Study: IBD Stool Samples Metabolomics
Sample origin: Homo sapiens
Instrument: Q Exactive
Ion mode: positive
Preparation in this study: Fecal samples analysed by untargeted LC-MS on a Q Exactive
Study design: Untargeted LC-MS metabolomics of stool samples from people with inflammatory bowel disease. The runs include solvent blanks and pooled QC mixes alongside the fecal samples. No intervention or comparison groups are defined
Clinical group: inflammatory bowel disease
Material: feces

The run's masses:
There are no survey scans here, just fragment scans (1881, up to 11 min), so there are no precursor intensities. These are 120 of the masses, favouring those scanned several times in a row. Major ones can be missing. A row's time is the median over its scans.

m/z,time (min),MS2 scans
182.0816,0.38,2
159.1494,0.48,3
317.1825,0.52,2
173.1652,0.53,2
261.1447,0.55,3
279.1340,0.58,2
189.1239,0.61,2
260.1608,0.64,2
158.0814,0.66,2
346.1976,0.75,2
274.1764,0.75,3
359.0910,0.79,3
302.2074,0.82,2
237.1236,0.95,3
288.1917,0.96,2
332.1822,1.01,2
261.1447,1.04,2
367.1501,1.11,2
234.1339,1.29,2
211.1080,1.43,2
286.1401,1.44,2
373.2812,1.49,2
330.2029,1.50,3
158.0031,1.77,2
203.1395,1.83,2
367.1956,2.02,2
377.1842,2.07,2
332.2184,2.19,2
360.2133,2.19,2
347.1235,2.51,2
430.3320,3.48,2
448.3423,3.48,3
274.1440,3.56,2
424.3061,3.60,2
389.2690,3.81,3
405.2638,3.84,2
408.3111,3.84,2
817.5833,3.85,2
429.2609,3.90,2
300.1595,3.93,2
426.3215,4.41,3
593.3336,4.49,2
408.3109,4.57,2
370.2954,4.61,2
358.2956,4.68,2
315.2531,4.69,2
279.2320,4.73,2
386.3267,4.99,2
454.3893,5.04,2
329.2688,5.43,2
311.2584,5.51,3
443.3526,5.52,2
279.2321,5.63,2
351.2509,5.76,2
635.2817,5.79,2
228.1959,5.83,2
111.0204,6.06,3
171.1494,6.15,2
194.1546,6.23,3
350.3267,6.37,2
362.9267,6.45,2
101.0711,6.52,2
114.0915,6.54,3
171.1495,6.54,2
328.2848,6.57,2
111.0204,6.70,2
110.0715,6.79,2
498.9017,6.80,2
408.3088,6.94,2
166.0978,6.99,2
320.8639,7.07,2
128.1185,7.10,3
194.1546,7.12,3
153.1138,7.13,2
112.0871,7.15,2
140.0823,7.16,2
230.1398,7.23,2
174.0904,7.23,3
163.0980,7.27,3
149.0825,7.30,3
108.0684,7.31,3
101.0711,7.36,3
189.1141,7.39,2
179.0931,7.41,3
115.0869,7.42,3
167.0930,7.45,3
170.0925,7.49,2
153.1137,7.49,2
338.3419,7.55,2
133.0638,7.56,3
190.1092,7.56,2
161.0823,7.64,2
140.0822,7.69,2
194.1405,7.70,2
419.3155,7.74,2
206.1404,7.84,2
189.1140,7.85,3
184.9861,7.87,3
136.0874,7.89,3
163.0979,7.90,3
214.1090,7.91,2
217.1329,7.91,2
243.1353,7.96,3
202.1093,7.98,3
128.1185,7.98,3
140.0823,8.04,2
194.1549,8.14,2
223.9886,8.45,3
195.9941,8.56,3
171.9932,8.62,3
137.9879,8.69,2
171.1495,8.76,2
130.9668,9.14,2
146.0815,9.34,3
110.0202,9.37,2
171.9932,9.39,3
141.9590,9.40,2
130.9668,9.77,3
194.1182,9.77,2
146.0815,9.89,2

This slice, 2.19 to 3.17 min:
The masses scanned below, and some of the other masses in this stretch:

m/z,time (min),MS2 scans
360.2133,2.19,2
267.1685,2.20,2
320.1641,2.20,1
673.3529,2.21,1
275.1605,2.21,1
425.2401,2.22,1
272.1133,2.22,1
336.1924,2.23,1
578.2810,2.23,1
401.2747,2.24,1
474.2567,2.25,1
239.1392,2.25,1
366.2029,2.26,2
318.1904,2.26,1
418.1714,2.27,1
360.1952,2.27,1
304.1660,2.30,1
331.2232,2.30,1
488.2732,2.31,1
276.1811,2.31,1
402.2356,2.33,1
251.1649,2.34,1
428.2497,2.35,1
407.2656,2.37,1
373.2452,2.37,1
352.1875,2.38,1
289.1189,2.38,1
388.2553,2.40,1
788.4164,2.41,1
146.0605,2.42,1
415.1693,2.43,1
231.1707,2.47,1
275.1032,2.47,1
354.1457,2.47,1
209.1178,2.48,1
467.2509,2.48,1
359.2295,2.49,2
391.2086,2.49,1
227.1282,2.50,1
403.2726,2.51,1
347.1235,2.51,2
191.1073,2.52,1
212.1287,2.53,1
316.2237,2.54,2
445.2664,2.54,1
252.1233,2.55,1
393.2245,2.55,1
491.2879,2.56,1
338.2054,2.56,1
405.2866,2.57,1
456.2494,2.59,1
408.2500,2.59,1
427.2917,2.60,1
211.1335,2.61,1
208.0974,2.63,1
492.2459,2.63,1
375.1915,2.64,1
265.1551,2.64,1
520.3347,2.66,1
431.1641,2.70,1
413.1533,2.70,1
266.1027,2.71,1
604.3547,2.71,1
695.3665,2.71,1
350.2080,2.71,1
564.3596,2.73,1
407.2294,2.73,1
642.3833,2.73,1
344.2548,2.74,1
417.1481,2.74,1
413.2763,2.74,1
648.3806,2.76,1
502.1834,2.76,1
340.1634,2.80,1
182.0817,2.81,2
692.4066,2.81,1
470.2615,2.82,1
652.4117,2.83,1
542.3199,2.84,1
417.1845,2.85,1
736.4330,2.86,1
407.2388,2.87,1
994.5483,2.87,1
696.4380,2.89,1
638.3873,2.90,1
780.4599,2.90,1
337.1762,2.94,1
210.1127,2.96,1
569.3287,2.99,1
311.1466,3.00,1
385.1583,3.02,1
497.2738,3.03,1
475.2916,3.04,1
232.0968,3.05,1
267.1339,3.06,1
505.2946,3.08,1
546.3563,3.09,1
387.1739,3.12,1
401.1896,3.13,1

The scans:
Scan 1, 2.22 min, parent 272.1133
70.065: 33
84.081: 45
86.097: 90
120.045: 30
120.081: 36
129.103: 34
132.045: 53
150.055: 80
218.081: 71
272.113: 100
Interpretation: Neutral losses: 3 H2O to 218.081. Ion formula probably C12H18NO6+. The call may need more than this one scan. Estimated probability 0.75.

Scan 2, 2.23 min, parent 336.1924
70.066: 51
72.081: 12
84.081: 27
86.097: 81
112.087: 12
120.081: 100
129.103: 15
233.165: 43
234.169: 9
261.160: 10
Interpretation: Tentatively Leu-Phe-Gly, CC(C)CC(N)C(=O)NC(Cc1ccccc1)C(=O)NCC(=O)O or a related isomer (C17H25N3O4, [M+H]+). Estimated probability 0.52.
Structure candidates for C17H25N3O4 [M+H]+, most likely first: Leu-Phe-Gly, CC(C)CC(N)C(=O)NC(Cc1ccccc1)C(=O)NCC(=O)O: 27%; Ile-Phe-Gly, CCC(C)C(N)C(=O)NC(Cc1ccccc1)C(=O)NCC(=O)O: 7%; not listed: 66%

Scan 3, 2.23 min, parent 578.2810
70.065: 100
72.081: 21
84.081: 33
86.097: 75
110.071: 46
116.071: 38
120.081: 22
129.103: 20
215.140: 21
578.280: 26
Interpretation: Ion C25H41N5NaO9+, likely [M+Na]+ of C25H41N5O9; structure open. This scan alone may not settle the call. Estimated probability 0.85.

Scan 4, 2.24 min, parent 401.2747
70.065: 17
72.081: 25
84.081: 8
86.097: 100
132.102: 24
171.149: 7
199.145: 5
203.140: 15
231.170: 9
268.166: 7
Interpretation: Ion C19H37N4O5+, likely [M+H]+ of C19H36N4O5; structure open. Estimated probability 0.84.
Structure candidates for C19H36N4O5 [M+H]+, most likely first: CCC(C)C(NC(=O)C(NC(=O)C(N)C(C)C)C(C)C)C(=O)NC(C)C(=O)O: 18%; CC(C)CC(NC(=O)C(C)NC(=O)C(NC(=O)C(N)C(C)C)C(C)C)C(=O)O (in silico): 3%; not listed: 79%

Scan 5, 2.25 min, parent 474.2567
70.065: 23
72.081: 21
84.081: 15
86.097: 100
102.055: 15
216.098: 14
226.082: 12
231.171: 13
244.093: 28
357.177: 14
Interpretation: Ion C20H36N5O8+, likely [M+H]+ of C20H35N5O8; structure open. This scan alone may not settle the call. Estimated probability 0.72.

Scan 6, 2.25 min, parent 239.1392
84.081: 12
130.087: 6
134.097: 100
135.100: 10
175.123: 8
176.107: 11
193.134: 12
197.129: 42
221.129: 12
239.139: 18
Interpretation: Ion C12H19N2O3+, likely [M+H]+ of C12H18N2O3; structure open. Estimated probability 0.98. Likely class: Carboxylic acids and derivatives.
Structure candidates for C12H18N2O3 [M+H]+, most likely first: CC(=O)NC(CCCCn1cccc1)C(=O)O (in silico): 13%; CC(=O)c1cccn1CCCCC(N)C(=O)O (in silico): 6%; not listed: 81%

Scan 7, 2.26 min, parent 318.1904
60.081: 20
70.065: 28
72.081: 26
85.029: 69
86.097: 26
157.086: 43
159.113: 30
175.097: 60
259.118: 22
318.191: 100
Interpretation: Fragments are those of a acylcarnitine. Mass fits CAR 8:1;O2, C15H27NO6, as [M+H]+.

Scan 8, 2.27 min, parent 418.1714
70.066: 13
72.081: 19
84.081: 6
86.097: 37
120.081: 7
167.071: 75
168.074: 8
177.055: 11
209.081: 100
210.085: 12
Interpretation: Ion formula probably C18H28NO10+. Estimated probability 0.76.

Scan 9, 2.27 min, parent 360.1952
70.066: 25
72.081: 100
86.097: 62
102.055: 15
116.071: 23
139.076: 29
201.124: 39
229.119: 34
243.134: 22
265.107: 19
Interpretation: Fragments with one fitting formula: 139.076 C8H11O2+, 116.071 C5H10NO2+, 86.097 C5H12N+, 72.081 C4H10N+, 70.066 C4H8N+. Often a marker: 86.097 (leucine or isoleucine immonium), 70.066 (proline immonium); isomers are possible. Ranked ion formulas (unconfirmed): C16H30N3O4S+, score 0.52. Top candidate: [M+H]+ of C16H29N3O4S.

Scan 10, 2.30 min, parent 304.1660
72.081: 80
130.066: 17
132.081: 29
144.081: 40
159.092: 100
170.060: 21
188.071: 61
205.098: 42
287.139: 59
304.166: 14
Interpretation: C16H21N3O3, [M+H]+: Val-trp or an isomer (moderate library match). CC(C)C(N)C(=O)NC(Cc1c[nH]c2ccccc12)C(=O)O. Class: Organic acids and derivatives > Carboxylic acids and derivatives.

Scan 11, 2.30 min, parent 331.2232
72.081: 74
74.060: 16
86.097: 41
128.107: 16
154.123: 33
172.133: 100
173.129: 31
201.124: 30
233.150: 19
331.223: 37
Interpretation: Ion C16H31N2O5+, likely [M+H]+ of C16H30N2O5; structure open. Estimated probability 0.99. Likely class: Carboxylic acids and derivatives.

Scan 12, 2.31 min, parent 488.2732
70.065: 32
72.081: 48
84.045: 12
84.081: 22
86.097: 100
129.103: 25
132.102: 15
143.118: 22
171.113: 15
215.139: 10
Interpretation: Ion C21H38N5O8+, likely [M+H]+ of C21H37N5O8; structure open. Estimated probability 0.94.

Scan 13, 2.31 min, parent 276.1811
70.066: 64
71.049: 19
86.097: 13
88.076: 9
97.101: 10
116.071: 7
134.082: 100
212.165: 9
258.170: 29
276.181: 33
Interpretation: Ion C13H26NO5+, likely [M+H]+ of C13H25NO5; structure open. Estimated probability 0.96.

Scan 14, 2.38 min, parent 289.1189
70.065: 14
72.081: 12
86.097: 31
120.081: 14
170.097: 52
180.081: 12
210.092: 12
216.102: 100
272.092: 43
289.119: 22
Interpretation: Ion C15H17N2O4+, likely [M+H]+ of C15H16N2O4; structure open. Estimated probability 0.94. Likely class: Harmala alkaloids.
Structure candidates for C15H16N2O4 [M+H]+, most likely first: O=C(O)CCC1NC(C(=O)O)Cc2c1[nH]c1ccccc21: 50%; O=C(O)CCC1(C(=O)O)NCCc2c1[nH]c1ccccc21: 5%; not listed: 45%

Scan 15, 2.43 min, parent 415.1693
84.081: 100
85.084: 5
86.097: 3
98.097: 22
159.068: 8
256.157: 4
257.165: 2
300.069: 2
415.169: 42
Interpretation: Fragments with one fitting formula: 98.097 C6H12N+, 84.081 C5H10N+. Often a marker: 84.081 (lysine or pipecolate immonium); isomers are possible. Ranked ion formulas (unconfirmed): C22H27N2O4S+, score 0.85. Top candidate: [M+H]+ of C22H26N2O4S.

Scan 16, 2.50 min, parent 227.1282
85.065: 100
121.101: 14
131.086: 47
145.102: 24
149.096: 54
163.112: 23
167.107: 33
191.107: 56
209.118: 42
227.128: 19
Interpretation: [M+H]+ of C12H18O4. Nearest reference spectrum 12-hydroxyjasmonic acid, O=C(O)CC1CCC(=O)C1CC=CCCO; the fit is partial, so an isomer is as likely. (Lipids and lipid-like molecules / Fatty Acyls)

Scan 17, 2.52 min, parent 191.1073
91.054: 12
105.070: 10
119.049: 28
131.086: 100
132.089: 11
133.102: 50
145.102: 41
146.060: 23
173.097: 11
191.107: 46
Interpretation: Elutes with scan 16, and the two masses fit one molecule, C12H18O4, as [M+H]+ there and [M+H-2H2O]+ here. So this ion is probably C12H15O2+.

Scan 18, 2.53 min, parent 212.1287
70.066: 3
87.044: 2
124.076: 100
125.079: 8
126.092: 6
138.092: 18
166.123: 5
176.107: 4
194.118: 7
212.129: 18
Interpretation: The ion is C11H18NO3+. Estimated probability 1.00.

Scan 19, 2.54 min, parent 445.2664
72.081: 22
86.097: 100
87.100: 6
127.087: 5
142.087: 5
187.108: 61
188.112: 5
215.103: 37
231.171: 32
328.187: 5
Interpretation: Ion C20H37N4O7+, likely [M+H]+ of C20H36N4O7; structure open. Estimated probability 1.00. Likely class: Polypeptides.
Structure candidates for C20H36N4O7 [M+H]+, most likely first: CC(C)CC(NC(=O)C(NC(=O)C(N)CC(=O)O)C(C)C)C(=O)NC(C(=O)O)C(C)C (in silico): 16%; CCC(C)C(NC(=O)C(NC(=O)C(N)CC(=O)O)C(C)C)C(=O)NC(C(=O)O)C(C)C (in silico): 3%; not listed: 81%

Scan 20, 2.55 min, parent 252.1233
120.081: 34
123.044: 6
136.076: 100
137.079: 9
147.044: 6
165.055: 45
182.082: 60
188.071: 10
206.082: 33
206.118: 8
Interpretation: Putatively Tyr-C4:0 (C13H17NO4, [M+H]+): c1(CC(NC(=O)CCC)C(=O)O)ccc(O)cc1

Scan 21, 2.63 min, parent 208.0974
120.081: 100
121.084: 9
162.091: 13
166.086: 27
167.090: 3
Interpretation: Putatively N-acetylphenylalanine (C11H13NO3, [M+H]+): CC(=O)NC(Cc1ccccc1)C(=O)O

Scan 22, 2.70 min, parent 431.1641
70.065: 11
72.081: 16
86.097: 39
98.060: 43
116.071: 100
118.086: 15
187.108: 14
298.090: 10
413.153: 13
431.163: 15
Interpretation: Neutral losses: H2O to 413.153. Fragments with one fitting formula: 118.086 C5H12NO2+, 116.071 C5H10NO2+, 98.060 C5H8NO+, 86.097 C5H12N+, 72.081 C4H10N+. Often a marker: 86.097 (leucine or isoleucine immonium); isomers are possible. Ranked ion formulas (unconfirmed): C22H27N2O5S+, score 0.82; C16H28N2NaO10+, score 0.14. Top candidate: [M+H]+ of C22H26N2O5S.

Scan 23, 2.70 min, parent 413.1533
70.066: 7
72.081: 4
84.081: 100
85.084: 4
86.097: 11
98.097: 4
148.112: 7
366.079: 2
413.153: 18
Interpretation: Fragments with one fitting formula: 148.112 C10H14N+, 86.097 C5H12N+, 84.081 C5H10N+, 70.066 C4H8N+. Often a marker: 84.081 (lysine or pipecolate immonium); isomers are possible. Ranked ion formulas (unconfirmed): C22H25N2O4S+, score 0.81. Top candidate: [M+H]+ of C22H24N2O4S.

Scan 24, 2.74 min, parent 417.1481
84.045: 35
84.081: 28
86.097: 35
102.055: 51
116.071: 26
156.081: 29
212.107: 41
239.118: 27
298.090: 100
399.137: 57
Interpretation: Neutral losses: H2O to 399.137. Ion C21H25N2O5S+, likely [M+H]+ of C21H24N2O5S; structure open. This scan alone may not settle the call. Estimated probability 0.71.
Structure candidates for C21H24N2O5S [M+H]+, most likely first: COc1ccc(C2Sc3ccccc3N(CCN(C)O)C(=O)C2OC(C)=O)cc1: 4%; CC(=O)OC1C(=O)N(CCN(C)C)c2ccccc2SC1c1ccc(O)c(O)c1 (in silico): 3%; CC(=O)OC1C(=O)N(CCN(C)C)c2ccccc2SC1c1ccc(O)cc1O (in silico): 3%; not listed: 90%

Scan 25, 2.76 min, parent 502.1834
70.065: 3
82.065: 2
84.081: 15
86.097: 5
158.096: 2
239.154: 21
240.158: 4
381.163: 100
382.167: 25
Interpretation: Fragments with one fitting formula: 84.081 C5H10N+. Often a marker: 84.081 (lysine or pipecolate immonium); isomers are possible. Ranked ion formulas (unconfirmed): C25H32N3O4S2+, score 0.20.

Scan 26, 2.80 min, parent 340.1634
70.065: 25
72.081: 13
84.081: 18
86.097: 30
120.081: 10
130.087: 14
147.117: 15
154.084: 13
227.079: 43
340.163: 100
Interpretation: Ion formula probably C17H23N3NaO3+. Estimated probability 0.55.
Structure candidates for C17H23N3O3 [M+Na]+, most likely first: H-ile-trp-oh, CCC(C)C(N)C(=O)NC(Cc1c[nH]c2ccccc12)C(=O)O: 9%; Leu-Trp, CC(C)CC(N)C(=O)NC(Cc1c[nH]c2ccccc12)C(=O)O: 7%; not listed: 84%

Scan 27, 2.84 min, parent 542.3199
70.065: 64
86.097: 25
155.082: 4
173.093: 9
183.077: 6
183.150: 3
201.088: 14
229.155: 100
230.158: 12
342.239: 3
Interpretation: Ion formula probably C25H44N5O8+. Estimated probability 0.90.

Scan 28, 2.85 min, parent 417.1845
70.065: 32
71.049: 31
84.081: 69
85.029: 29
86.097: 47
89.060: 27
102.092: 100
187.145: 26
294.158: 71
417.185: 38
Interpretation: Fragments with one fitting formula: 102.092 C5H12NO+, 86.097 C5H12N+, 84.081 C5H10N+, 71.049 C4H7O+, 70.065 C4H8N+. Often a marker: 86.097 (leucine or isoleucine immonium), 84.081 (lysine or pipecolate immonium), 70.065 (proline immonium); isomers are possible.

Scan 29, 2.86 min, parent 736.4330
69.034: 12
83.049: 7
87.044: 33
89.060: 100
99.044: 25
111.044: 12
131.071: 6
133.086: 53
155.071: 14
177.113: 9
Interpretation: Ion C32H66NO17+, likely [M+NH4]+ of C32H62O17; structure open. Estimated probability 0.88.
Structure candidates for C32H62O17 [M+NH4]+, most likely first: OCCOCCOCCOCCOCCOCCOCCOC1COC2C(OCCOCCOCCOCCOCCOCCO)COC12 (in silico): 12%; not listed: 88%

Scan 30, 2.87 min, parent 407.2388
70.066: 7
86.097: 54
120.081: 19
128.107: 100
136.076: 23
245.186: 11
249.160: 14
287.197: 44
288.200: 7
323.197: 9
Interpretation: Neutral losses: C6H10O5 to 245.186. Fragments with one fitting formula: 136.076 C8H10NO+, 128.107 C7H14NO+, 120.081 C8H10N+, 86.097 C5H12N+, 70.066 C4H8N+. Often a marker: 136.076 (tyrosine immonium), 120.081 (phenylalanine immonium), 86.097 (leucine or isoleucine immonium); isomers are possible. Ranked ion formulas (unconfirmed): C18H35N2O8+, score 0.46.

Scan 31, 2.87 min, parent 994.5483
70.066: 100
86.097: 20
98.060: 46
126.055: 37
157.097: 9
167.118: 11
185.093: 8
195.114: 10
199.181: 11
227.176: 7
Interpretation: Fragments with one fitting formula: 167.118 C9H15N2O+, 126.055 C6H8NO2+, 98.060 C5H8NO+, 86.097 C5H12N+, 70.066 C4H8N+. Often a marker: 86.097 (leucine or isoleucine immonium), 70.066 (proline immonium); isomers are possible.

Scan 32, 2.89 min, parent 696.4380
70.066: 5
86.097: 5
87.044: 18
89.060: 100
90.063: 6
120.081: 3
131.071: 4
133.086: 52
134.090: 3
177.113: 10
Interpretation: Likely HO-PEG15-OH, OCCOCCOCCOCCOCCOCCOCCOCCOCCOCCOCCOCCOCCOCCOCCO (C30H62O16, [M+NH4]+). Estimated probability 0.88. Likely class: Organooxygen compounds.
Structure candidates for C30H62O16 [M+NH4]+, most likely first: HO-PEG15-OH, OCCOCCOCCOCCOCCOCCOCCOCCOCCOCCOCCOCCOCCOCCOCCO: 88%; not listed: 12%

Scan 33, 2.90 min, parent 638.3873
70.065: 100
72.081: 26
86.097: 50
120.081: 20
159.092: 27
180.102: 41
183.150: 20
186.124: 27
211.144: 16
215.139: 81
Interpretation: Ion C30H52N7O8+, likely [M+H]+ of C30H51N7O8; structure open. Estimated probability 0.86. Likely class: Polypeptides. This scan alone may not settle the call.

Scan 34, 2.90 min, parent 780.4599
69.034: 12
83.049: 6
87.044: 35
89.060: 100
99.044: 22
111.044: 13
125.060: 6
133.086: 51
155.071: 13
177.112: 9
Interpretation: Fragments with one fitting formula: 133.086 C6H13O3+, 111.044 C6H7O2+, 99.044 C5H7O2+, 89.060 C4H9O2+, 87.044 C4H7O2+. Often a marker: 133.086 (polyethylene glycol unit), 89.060 (polyethylene glycol unit); isomers are possible.

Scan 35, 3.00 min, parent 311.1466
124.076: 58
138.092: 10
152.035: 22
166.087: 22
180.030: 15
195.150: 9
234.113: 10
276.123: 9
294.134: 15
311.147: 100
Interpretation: Fragments with one fitting formula: 138.092 C8H12NO+, 124.076 C7H10NO+.

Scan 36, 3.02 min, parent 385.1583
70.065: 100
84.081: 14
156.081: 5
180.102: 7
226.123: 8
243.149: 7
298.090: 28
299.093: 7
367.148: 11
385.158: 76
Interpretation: Neutral losses: H2O to 367.148. Ion formula probably C21H25N2O3S+. Estimated probability 0.58.

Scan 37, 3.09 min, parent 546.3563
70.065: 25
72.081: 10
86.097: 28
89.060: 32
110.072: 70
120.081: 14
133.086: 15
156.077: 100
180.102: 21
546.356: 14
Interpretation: Ion formula probably C30H48N3O6+. This scan alone may not settle the call. Estimated probability 0.63.
Structure candidates for C30H47N3O6 [M+H]+, most likely first: His-CA, CC(CCC(=O)NC(Cc1cnc[nH]1)C(=O)O)C1CCC2C3C(O)CC4CC(O)CCC4(C)C3CC(O)C12C: 7%; His-bMCA, CC(CCC(=O)NC(Cc1cnc[nH]1)C(=O)O)C1CCC2C3C(O)C(O)C4CC(O)CCC4(C)C3CCC12C (in silico): 4%; not listed: 89%

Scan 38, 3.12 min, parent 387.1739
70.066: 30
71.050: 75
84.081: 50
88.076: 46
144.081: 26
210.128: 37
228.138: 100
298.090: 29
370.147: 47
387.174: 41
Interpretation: Neutral losses: NH3 to 370.147. Ion formula probably C21H27N2O3S+. Estimated probability 0.84.

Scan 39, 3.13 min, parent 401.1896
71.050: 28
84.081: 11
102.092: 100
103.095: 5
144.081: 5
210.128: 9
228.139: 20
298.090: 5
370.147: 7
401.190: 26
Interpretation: Fragments with one fitting formula: 144.081 C10H10N+, 102.092 C5H12NO+, 84.081 C5H10N+, 71.050 C4H7O+. Ranked ion formulas (unconfirmed): C22H29N2O3S+, score 0.72. Top candidate: [M+H]+ of C22H28N2O3S.

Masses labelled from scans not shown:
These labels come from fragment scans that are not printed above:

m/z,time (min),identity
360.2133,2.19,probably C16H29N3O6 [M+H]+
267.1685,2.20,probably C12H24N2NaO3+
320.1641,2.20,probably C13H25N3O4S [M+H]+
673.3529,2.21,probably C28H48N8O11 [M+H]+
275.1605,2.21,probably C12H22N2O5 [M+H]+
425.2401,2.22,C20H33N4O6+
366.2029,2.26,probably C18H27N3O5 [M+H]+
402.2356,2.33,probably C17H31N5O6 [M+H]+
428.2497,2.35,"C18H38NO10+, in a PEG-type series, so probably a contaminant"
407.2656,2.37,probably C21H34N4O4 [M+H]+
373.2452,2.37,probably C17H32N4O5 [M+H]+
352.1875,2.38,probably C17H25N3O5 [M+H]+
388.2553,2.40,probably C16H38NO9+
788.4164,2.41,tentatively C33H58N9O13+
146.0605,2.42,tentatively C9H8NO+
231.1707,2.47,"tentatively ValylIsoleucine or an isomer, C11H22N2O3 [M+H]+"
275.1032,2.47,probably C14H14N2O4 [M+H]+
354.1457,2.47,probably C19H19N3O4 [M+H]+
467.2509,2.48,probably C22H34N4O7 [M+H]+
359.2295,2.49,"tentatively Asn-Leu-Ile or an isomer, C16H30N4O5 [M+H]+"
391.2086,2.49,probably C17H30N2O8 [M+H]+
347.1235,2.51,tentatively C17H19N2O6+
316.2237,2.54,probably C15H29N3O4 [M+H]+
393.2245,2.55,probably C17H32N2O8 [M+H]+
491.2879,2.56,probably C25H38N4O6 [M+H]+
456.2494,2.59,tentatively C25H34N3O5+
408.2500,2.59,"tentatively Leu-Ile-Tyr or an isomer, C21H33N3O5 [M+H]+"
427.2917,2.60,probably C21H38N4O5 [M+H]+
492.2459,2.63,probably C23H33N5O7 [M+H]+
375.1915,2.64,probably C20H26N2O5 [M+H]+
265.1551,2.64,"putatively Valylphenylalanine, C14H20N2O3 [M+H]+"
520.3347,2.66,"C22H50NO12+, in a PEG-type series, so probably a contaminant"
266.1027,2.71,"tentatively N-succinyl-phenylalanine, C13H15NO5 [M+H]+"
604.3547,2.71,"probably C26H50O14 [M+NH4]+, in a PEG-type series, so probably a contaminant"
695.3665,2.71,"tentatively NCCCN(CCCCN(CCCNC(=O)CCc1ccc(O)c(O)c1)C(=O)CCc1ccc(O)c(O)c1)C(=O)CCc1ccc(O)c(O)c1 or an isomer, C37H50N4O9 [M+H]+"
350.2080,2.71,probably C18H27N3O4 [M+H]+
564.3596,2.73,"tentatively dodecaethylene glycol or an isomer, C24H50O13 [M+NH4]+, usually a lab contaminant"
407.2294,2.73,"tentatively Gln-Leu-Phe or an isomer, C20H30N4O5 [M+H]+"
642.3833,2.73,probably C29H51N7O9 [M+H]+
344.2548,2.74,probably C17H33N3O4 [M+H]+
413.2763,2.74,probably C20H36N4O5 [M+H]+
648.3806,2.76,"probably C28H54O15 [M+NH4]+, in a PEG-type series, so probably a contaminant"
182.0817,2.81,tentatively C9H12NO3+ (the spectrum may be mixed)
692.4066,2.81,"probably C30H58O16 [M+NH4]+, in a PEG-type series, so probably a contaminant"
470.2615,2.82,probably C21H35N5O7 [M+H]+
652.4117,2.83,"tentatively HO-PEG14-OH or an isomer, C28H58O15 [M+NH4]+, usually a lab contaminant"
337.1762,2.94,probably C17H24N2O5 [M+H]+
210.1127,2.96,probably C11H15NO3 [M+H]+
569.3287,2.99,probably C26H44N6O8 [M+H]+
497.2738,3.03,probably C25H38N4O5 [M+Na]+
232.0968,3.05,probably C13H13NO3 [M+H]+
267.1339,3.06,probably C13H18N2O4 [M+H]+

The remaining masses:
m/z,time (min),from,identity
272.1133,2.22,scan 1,tentatively C12H18NO6+
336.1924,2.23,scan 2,"tentatively Leu-Phe-Gly or an isomer, C17H25N3O4 [M+H]+"
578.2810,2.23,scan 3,probably C25H41N5O9 [M+Na]+
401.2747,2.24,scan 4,probably C19H36N4O5 [M+H]+
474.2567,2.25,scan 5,probably C20H35N5O8 [M+H]+
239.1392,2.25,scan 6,probably C12H18N2O3 [M+H]+
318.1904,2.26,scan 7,"CAR 8:1;O2, C15H27NO6 [M+H]+"
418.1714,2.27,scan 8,tentatively C18H28NO10+
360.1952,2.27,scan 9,unlabelled
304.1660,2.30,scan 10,"tentatively Val-trp or an isomer, C16H21N3O3 [M+H]+"
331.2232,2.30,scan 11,probably C16H30N2O5 [M+H]+
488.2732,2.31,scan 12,probably C21H37N5O8 [M+H]+
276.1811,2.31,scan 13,probably C13H25NO5 [M+H]+
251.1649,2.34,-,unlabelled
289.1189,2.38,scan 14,probably C15H16N2O4 [M+H]+
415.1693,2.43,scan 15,unlabelled
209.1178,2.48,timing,probably [M+H-H2O]+ of the molecule that gives 227.1282 (tentatively 12-hydroxyjasmonic acid or an isomer)
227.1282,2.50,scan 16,"tentatively 12-hydroxyjasmonic acid or an isomer, C12H18O4 [M+H]+"
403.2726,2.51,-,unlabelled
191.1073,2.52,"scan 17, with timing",probably [M+H-2H2O]+ of the molecule that gives 227.1282 (tentatively 12-hydroxyjasmonic acid or an isomer)
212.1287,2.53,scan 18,C11H18NO3+
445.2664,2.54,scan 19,probably C20H36N4O7 [M+H]+
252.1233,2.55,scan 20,"putatively Tyr-C4:0, C13H17NO4 [M+H]+"
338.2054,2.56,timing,probably [M+Na]+ of the molecule that gives 316.2237 (C15H29N3O4)
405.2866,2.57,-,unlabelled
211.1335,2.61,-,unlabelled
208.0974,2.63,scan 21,"putatively N-acetylphenylalanine, C11H13NO3 [M+H]+"
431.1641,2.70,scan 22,unlabelled
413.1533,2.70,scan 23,unlabelled
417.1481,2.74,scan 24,probably C21H24N2O5S [M+H]+
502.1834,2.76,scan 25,unlabelled
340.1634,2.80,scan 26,tentatively C17H23N3NaO3+
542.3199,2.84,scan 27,tentatively C25H44N5O8+
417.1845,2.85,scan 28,unlabelled
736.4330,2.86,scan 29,"probably C32H62O17 [M+NH4]+, in a PEG-type series, so probably a contaminant"
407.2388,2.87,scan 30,unlabelled
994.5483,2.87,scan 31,unlabelled
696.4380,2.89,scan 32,"likely HO-PEG15-OH, C30H62O16 [M+NH4]+, usually a lab contaminant"
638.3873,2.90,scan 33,probably C30H51N7O8 [M+H]+
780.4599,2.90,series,"likely an ethoxylated polymer, one of a series with steps of C2H4O"
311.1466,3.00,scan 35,unlabelled
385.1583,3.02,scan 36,tentatively C21H25N2O3S+
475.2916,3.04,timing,probably [M+H]+ of the molecule that gives 497.2738 (C25H38N4O5)
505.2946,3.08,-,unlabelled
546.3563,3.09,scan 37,tentatively C30H48N3O6+
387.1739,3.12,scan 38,tentatively C21H27N2O3S+
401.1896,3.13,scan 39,unlabelled

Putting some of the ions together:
- At 2.50 min, 3 masses probably come from one molecule, tentatively 12-hydroxyjasmonic acid or an isomer (C12H18O4): 227.1282 [M+H]+, 209.1178 [M+H-H2O]+ and 191.1073 [M+H-2H2O]+.
- At 2.54 min, 2 masses probably come from one molecule, C15H29N3O4: 316.2237 [M+H]+ and 338.2054 [M+Na]+.
- At 3.03 min, 2 masses probably come from one molecule, C25H38N4O5: 497.2738 [M+Na]+ and 475.2916 [M+H]+.